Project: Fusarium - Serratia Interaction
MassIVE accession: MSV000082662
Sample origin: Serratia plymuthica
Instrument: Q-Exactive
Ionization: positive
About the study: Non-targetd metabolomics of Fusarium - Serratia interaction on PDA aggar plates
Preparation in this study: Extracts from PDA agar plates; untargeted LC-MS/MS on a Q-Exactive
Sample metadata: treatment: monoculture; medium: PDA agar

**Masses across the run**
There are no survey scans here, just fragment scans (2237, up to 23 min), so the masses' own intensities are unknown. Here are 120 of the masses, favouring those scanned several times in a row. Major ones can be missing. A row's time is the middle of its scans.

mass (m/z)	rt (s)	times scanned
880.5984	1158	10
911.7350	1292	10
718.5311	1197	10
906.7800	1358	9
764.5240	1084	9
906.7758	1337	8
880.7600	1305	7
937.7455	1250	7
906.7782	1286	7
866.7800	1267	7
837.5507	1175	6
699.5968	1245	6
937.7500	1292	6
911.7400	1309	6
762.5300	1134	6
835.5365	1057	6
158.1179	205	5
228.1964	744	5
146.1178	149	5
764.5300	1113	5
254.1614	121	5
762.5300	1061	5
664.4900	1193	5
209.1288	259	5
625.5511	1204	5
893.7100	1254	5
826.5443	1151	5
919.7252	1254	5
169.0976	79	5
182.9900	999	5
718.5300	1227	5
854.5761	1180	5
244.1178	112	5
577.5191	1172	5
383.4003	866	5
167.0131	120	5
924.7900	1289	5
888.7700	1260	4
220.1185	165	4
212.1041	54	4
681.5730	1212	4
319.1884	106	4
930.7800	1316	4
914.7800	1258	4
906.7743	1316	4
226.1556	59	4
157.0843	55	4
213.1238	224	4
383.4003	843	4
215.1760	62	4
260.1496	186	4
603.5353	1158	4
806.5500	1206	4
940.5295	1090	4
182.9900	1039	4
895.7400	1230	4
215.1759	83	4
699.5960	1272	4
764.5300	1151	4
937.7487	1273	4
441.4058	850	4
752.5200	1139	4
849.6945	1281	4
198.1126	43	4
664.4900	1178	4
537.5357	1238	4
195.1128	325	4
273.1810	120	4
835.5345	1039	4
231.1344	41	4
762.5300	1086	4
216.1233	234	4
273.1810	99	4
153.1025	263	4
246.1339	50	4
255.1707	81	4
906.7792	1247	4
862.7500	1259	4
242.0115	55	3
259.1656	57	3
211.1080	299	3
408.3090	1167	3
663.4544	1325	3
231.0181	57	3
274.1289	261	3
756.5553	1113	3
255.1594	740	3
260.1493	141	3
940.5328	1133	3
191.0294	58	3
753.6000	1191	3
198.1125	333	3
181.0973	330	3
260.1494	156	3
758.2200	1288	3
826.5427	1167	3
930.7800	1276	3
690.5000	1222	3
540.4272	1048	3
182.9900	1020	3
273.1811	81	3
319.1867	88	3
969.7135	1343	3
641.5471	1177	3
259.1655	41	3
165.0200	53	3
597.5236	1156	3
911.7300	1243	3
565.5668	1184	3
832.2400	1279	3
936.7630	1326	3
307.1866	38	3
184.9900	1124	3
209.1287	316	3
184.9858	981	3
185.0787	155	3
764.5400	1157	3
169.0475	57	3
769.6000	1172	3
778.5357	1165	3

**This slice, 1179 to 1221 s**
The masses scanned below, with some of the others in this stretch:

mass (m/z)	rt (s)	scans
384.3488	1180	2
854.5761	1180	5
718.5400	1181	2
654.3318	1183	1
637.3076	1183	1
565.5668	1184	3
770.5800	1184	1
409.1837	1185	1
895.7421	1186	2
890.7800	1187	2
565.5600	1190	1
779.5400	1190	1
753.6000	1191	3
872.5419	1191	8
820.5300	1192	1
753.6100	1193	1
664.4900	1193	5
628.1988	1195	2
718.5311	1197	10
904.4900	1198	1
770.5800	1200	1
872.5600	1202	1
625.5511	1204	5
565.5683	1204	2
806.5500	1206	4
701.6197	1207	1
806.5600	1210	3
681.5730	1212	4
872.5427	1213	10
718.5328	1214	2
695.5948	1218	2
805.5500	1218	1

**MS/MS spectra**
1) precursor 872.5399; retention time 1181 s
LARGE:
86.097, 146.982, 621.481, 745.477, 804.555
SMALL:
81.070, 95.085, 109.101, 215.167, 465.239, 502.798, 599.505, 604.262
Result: By mass alone: 109.101 C8H13+, 95.085 C7H11+, 86.097 C5H12N+, 81.070 C6H9+. Commonly read as 86.097 (leucine or isoleucine immonium), though other structures fit. No formula scored well. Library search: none.

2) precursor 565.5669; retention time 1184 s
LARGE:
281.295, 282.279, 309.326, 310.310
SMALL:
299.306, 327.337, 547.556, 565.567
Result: [M+H]+ of C36H72N2O2; a weak lead is N-[2-(hexadecanoylamino)ethyl]octadecanamide, CCCCCCCCCCCCCCCCCC(=O)NCCNC(=O)CCCCCCCCCCCCCCC or something close to it. Estimated probability 0.51. Likely class: Fatty Acyls.
Assigned peaks: m/z 281.295 C18H37N2+; m/z 282.279 C18H36NO+; m/z 299.306 C18H39N2O+; m/z 309.326 C20H41N2+; m/z 310.310 C20H40NO+; m/z 327.337 C20H43N2O+; m/z 565.567 C36H73N2O2+ (precursor)

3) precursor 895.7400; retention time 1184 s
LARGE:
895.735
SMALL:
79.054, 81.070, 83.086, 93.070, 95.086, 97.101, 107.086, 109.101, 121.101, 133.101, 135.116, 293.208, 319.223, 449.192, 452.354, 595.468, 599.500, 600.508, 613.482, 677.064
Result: Ion formula probably C55H100NaO7+.
Assigned peaks: m/z 79.054 C6H7+; m/z 81.070 C6H9+; m/z 83.086 C6H11+; m/z 93.070 C7H9+; m/z 95.086 C7H11+; m/z 97.101 C7H13+; m/z 107.086 C8H11+; m/z 109.101 C8H13+; m/z 121.101 C9H13+; m/z 133.101 C10H13+; m/z 135.116 C10H15+; m/z 293.208 C16H30NaO3+; m/z 319.223 C18H32NaO3+; m/z 595.468 C37H64NaO4+; m/z 599.500 C37H68NaO4+; m/z 895.735 C55H100NaO7+ (precursor)

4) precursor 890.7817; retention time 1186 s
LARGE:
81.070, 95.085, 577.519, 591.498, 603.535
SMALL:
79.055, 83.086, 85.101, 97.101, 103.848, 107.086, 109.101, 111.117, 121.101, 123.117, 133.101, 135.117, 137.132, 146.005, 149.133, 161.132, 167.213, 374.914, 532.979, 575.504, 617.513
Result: Ion formula probably C55H104NO7+.
Assigned peaks: m/z 79.055 C6H7+; m/z 81.070 C6H9+; m/z 83.086 C6H11+; m/z 85.101 C6H13+; m/z 95.085 C7H11+; m/z 97.101 C7H13+; m/z 107.086 C8H11+; m/z 109.101 C8H13+; m/z 111.117 C8H15+; m/z 121.101 C9H13+; m/z 123.117 C9H15+; m/z 133.101 C10H13+; m/z 135.117 C10H15+; m/z 137.132 C10H17+; m/z 149.133 C11H17+; m/z 161.132 C12H17+; m/z 575.504 C37H67O4+; m/z 577.519 C37H69O4+; m/z 591.498 C37H67O5+; m/z 603.535 C39H71O4+; m/z 617.513 C39H69O5+

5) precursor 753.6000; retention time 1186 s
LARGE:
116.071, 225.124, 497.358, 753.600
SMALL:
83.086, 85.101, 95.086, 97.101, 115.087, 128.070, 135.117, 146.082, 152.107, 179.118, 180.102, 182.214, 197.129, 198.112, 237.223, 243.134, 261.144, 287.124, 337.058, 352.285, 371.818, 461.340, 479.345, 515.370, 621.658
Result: By mass alone: 146.082 C6H12NO3+, 116.071 C5H10NO2+, 115.087 C5H11N2O+, 83.086 C6H11+. Tentative formulas, best first: C43H81N2O8+, score 0.32. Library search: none.

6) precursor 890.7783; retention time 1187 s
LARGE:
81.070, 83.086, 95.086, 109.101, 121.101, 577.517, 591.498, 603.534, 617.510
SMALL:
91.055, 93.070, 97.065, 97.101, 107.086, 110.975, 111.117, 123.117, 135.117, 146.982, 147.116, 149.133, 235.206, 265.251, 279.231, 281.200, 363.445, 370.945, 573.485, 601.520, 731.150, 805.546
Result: Ion formula probably C55H104NO7+.
Assigned peaks: m/z 81.070 C6H9+; m/z 83.086 C6H11+; m/z 91.055 C7H7+; m/z 93.070 C7H9+; m/z 95.086 C7H11+; m/z 97.065 C6H9O+; m/z 97.101 C7H13+; m/z 107.086 C8H11+; m/z 109.101 C8H13+; m/z 111.117 C8H15+; m/z 121.101 C9H13+; m/z 123.117 C9H15+; m/z 135.117 C10H15+; m/z 149.133 C11H17+; m/z 235.206 C16H27O+; m/z 265.251 C18H33O+; m/z 279.231 C18H31O2+; m/z 577.517 C37H69O4+; m/z 591.498 C37H67O5+; m/z 601.520 C39H69O4+; m/z 603.534 C39H71O4+

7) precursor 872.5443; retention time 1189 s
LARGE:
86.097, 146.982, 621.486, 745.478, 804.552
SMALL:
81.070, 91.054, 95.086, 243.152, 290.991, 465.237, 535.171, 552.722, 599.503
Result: By mass alone: 95.086 C7H11+, 86.097 C5H12N+, 81.070 C6H9+. Commonly read as 86.097 (leucine or isoleucine immonium), though other structures fit. No formula scored well. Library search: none.

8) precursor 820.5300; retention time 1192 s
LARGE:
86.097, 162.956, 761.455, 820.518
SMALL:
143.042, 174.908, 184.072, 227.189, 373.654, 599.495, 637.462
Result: Neutral losses: C3H9N to 761.455. By mass alone: 86.097 C5H12N+. No formula scored well. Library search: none.

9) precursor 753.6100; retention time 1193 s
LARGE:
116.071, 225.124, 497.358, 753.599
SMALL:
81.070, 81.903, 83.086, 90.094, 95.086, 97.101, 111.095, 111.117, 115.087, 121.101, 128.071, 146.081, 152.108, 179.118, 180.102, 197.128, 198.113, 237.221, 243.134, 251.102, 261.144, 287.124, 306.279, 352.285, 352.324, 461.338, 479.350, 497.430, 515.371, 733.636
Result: By mass alone: 146.081 C6H12NO3+, 121.101 C9H13+, 116.071 C5H10NO2+, 115.087 C5H11N2O+, 97.101 C7H13+, 95.086 C7H11+, 83.086 C6H11+, 81.070 C6H9+. No formula scored well. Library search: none.

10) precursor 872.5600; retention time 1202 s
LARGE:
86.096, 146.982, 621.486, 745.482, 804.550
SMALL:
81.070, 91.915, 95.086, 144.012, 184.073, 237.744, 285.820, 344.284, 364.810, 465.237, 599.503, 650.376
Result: By mass alone: 95.086 C7H11+, 86.096 C5H12N+, 81.070 C6H9+. No formula scored well. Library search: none.

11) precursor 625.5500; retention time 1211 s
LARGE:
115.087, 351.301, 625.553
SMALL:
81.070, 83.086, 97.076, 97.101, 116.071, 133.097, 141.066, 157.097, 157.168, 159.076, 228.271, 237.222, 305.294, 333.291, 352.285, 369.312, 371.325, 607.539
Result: [M+H]+ of C37H72N2O5; a weak lead is CCCCCCCCCCCCCCCC(=O)OC(CCCCCCCCCCCCC)CC(=O)NC(CCCN)C(=O)O or something close to it. Estimated probability 0.52. Likely class: Carboxylic acids and derivatives.
Assigned peaks: m/z 115.087 C5H11N2O+; m/z 116.071 C5H10NO2+; m/z 237.222 C16H29O+; m/z 333.291 C21H37N2O+; m/z 351.301 C21H39N2O2+; m/z 352.285 C21H38NO3+; m/z 369.312 C21H41N2O3+; m/z 607.539 C37H71N2O4+ (H2O lost); m/z 625.553 C37H73N2O5+ (precursor)
Candidates for C37H72N2O5 [M+H]+, with the chance of each: CCCCCCCCCCCCCCCC(=O)OC(CCCCCCCCCCCCC)CC(=O)NC(CCCN)C(=O)O (42%); CCCCCCCCCCCCCCCC(=O)OC(CCCCCCCC)CCCCCCC(=O)NC(CCCN)C(=O)O (4%); none of these (54%)

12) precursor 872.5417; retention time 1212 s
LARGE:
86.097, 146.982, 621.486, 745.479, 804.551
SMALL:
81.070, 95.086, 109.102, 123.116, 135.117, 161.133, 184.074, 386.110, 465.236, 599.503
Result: By mass alone: 95.086 C7H11+, 86.097 C5H12N+, 81.070 C6H9+. No formula scored well. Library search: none.

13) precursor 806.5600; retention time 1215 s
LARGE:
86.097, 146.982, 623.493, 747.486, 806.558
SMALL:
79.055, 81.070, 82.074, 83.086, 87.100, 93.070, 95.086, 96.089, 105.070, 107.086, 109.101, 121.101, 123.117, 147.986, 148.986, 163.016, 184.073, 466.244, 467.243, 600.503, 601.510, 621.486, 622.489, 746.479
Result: Neutral losses: C3H9N to 747.486. By mass alone: 95.086 C7H11+, 86.097 C5H12N+, 81.070 C6H9+. No formula scored well. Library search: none.

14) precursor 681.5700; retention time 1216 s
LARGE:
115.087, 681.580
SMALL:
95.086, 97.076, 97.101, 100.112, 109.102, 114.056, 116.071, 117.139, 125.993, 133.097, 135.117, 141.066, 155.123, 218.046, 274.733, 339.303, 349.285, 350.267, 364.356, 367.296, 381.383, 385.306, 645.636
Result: By mass alone: 116.071 C5H10NO2+, 115.087 C5H11N2O+, 100.112 C6H14N+. Tentative formulas, best first: C40H78N2O4P+, score 0.09. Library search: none.

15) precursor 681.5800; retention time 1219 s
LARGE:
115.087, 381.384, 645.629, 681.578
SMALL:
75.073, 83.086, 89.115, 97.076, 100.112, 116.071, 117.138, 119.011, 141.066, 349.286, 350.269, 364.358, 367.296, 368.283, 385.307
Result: Ion formula probably C40H77N2O6+. A better scan would help confirm this. Estimated probability 0.61.
Assigned peaks: m/z 97.076 C5H9N2+; m/z 100.112 C6H14N+; m/z 115.087 C5H11N2O+; m/z 116.071 C5H10NO2+; m/z 349.286 C21H37N2O2+; m/z 367.296 C21H39N2O3+; m/z 381.384 C24H49N2O+; m/z 385.307 C21H41N2O4+; m/z 681.578 C40H77N2O6+ (precursor)
Candidates for C40H76N2O6 [M+H]+, with the chance of each: CCCCCCCCCCCCCC(CC(=O)NC(CCCN)C(=O)O)OC(=O)CC(O)CCCCCCCC1CC1CCCCCC (22%); CCCCCCCCCCCCCC(CC(=O)NC(CCCN)C(=O)O)OC(=O)C(O)CCCCCCCCC1CC1CCCCCC (12%); none of these (66%)

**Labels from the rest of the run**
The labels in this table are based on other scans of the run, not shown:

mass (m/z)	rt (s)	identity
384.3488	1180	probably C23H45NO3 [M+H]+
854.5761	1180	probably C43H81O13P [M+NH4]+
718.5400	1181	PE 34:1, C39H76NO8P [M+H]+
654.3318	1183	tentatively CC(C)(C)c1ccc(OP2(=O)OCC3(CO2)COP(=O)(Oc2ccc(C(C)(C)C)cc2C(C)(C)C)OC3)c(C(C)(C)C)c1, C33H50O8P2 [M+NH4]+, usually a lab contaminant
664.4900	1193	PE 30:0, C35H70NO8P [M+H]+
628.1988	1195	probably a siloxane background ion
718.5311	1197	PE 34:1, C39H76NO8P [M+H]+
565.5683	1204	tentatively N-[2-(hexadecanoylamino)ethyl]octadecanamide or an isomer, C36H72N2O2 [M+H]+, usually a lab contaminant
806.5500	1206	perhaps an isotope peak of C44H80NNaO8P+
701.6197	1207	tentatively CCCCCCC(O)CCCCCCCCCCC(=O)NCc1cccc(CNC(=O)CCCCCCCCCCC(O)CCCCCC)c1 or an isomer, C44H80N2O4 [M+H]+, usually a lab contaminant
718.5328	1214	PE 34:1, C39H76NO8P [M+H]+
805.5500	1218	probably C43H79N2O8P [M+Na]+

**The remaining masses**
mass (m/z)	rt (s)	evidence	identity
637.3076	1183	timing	probably [M+H]+ of the molecule that gives 654.3318 (C33H50O8P2), usually a lab contaminant
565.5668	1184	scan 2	tentatively N-[2-(hexadecanoylamino)ethyl]octadecanamide or an isomer, C36H72N2O2 [M+H]+, usually a lab contaminant
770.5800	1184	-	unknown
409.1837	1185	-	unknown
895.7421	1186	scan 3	tentatively C55H100NaO7+
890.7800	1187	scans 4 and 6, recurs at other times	tentatively C55H104NO7+ (perhaps background, or a peak's tail)
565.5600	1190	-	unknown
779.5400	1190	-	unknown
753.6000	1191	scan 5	unknown
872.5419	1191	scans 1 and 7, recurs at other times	unknown (perhaps background, or a peak's tail)
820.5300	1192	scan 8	unknown
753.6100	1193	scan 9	unknown
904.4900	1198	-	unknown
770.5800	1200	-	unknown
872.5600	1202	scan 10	unknown
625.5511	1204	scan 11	tentatively CCCCCCCCCCCCCCCC(=O)OC(CCCCCCCCCCCCC)CC(=O)NC(CCCN)C(=O)O or an isomer, C37H72N2O5 [M+H]+
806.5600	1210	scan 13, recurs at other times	unknown (perhaps background, or a peak's tail)
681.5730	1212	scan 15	tentatively C40H77N2O6+
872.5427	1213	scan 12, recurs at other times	unknown (perhaps background, or a peak's tail)
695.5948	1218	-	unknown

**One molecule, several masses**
- At 1183 s, 2 masses probably come from one molecule, tentatively CC(C)(C)c1ccc(OP2(=O)OCC3(CO2)COP(=O)(Oc2ccc(C(C)(C)C)cc2C(C)(C)C)OC3)c(C(C)(C)C)c1 (C33H50O8P2), usually a lab contaminant: 654.3318 [M+NH4]+ and 637.3076 [M+H]+.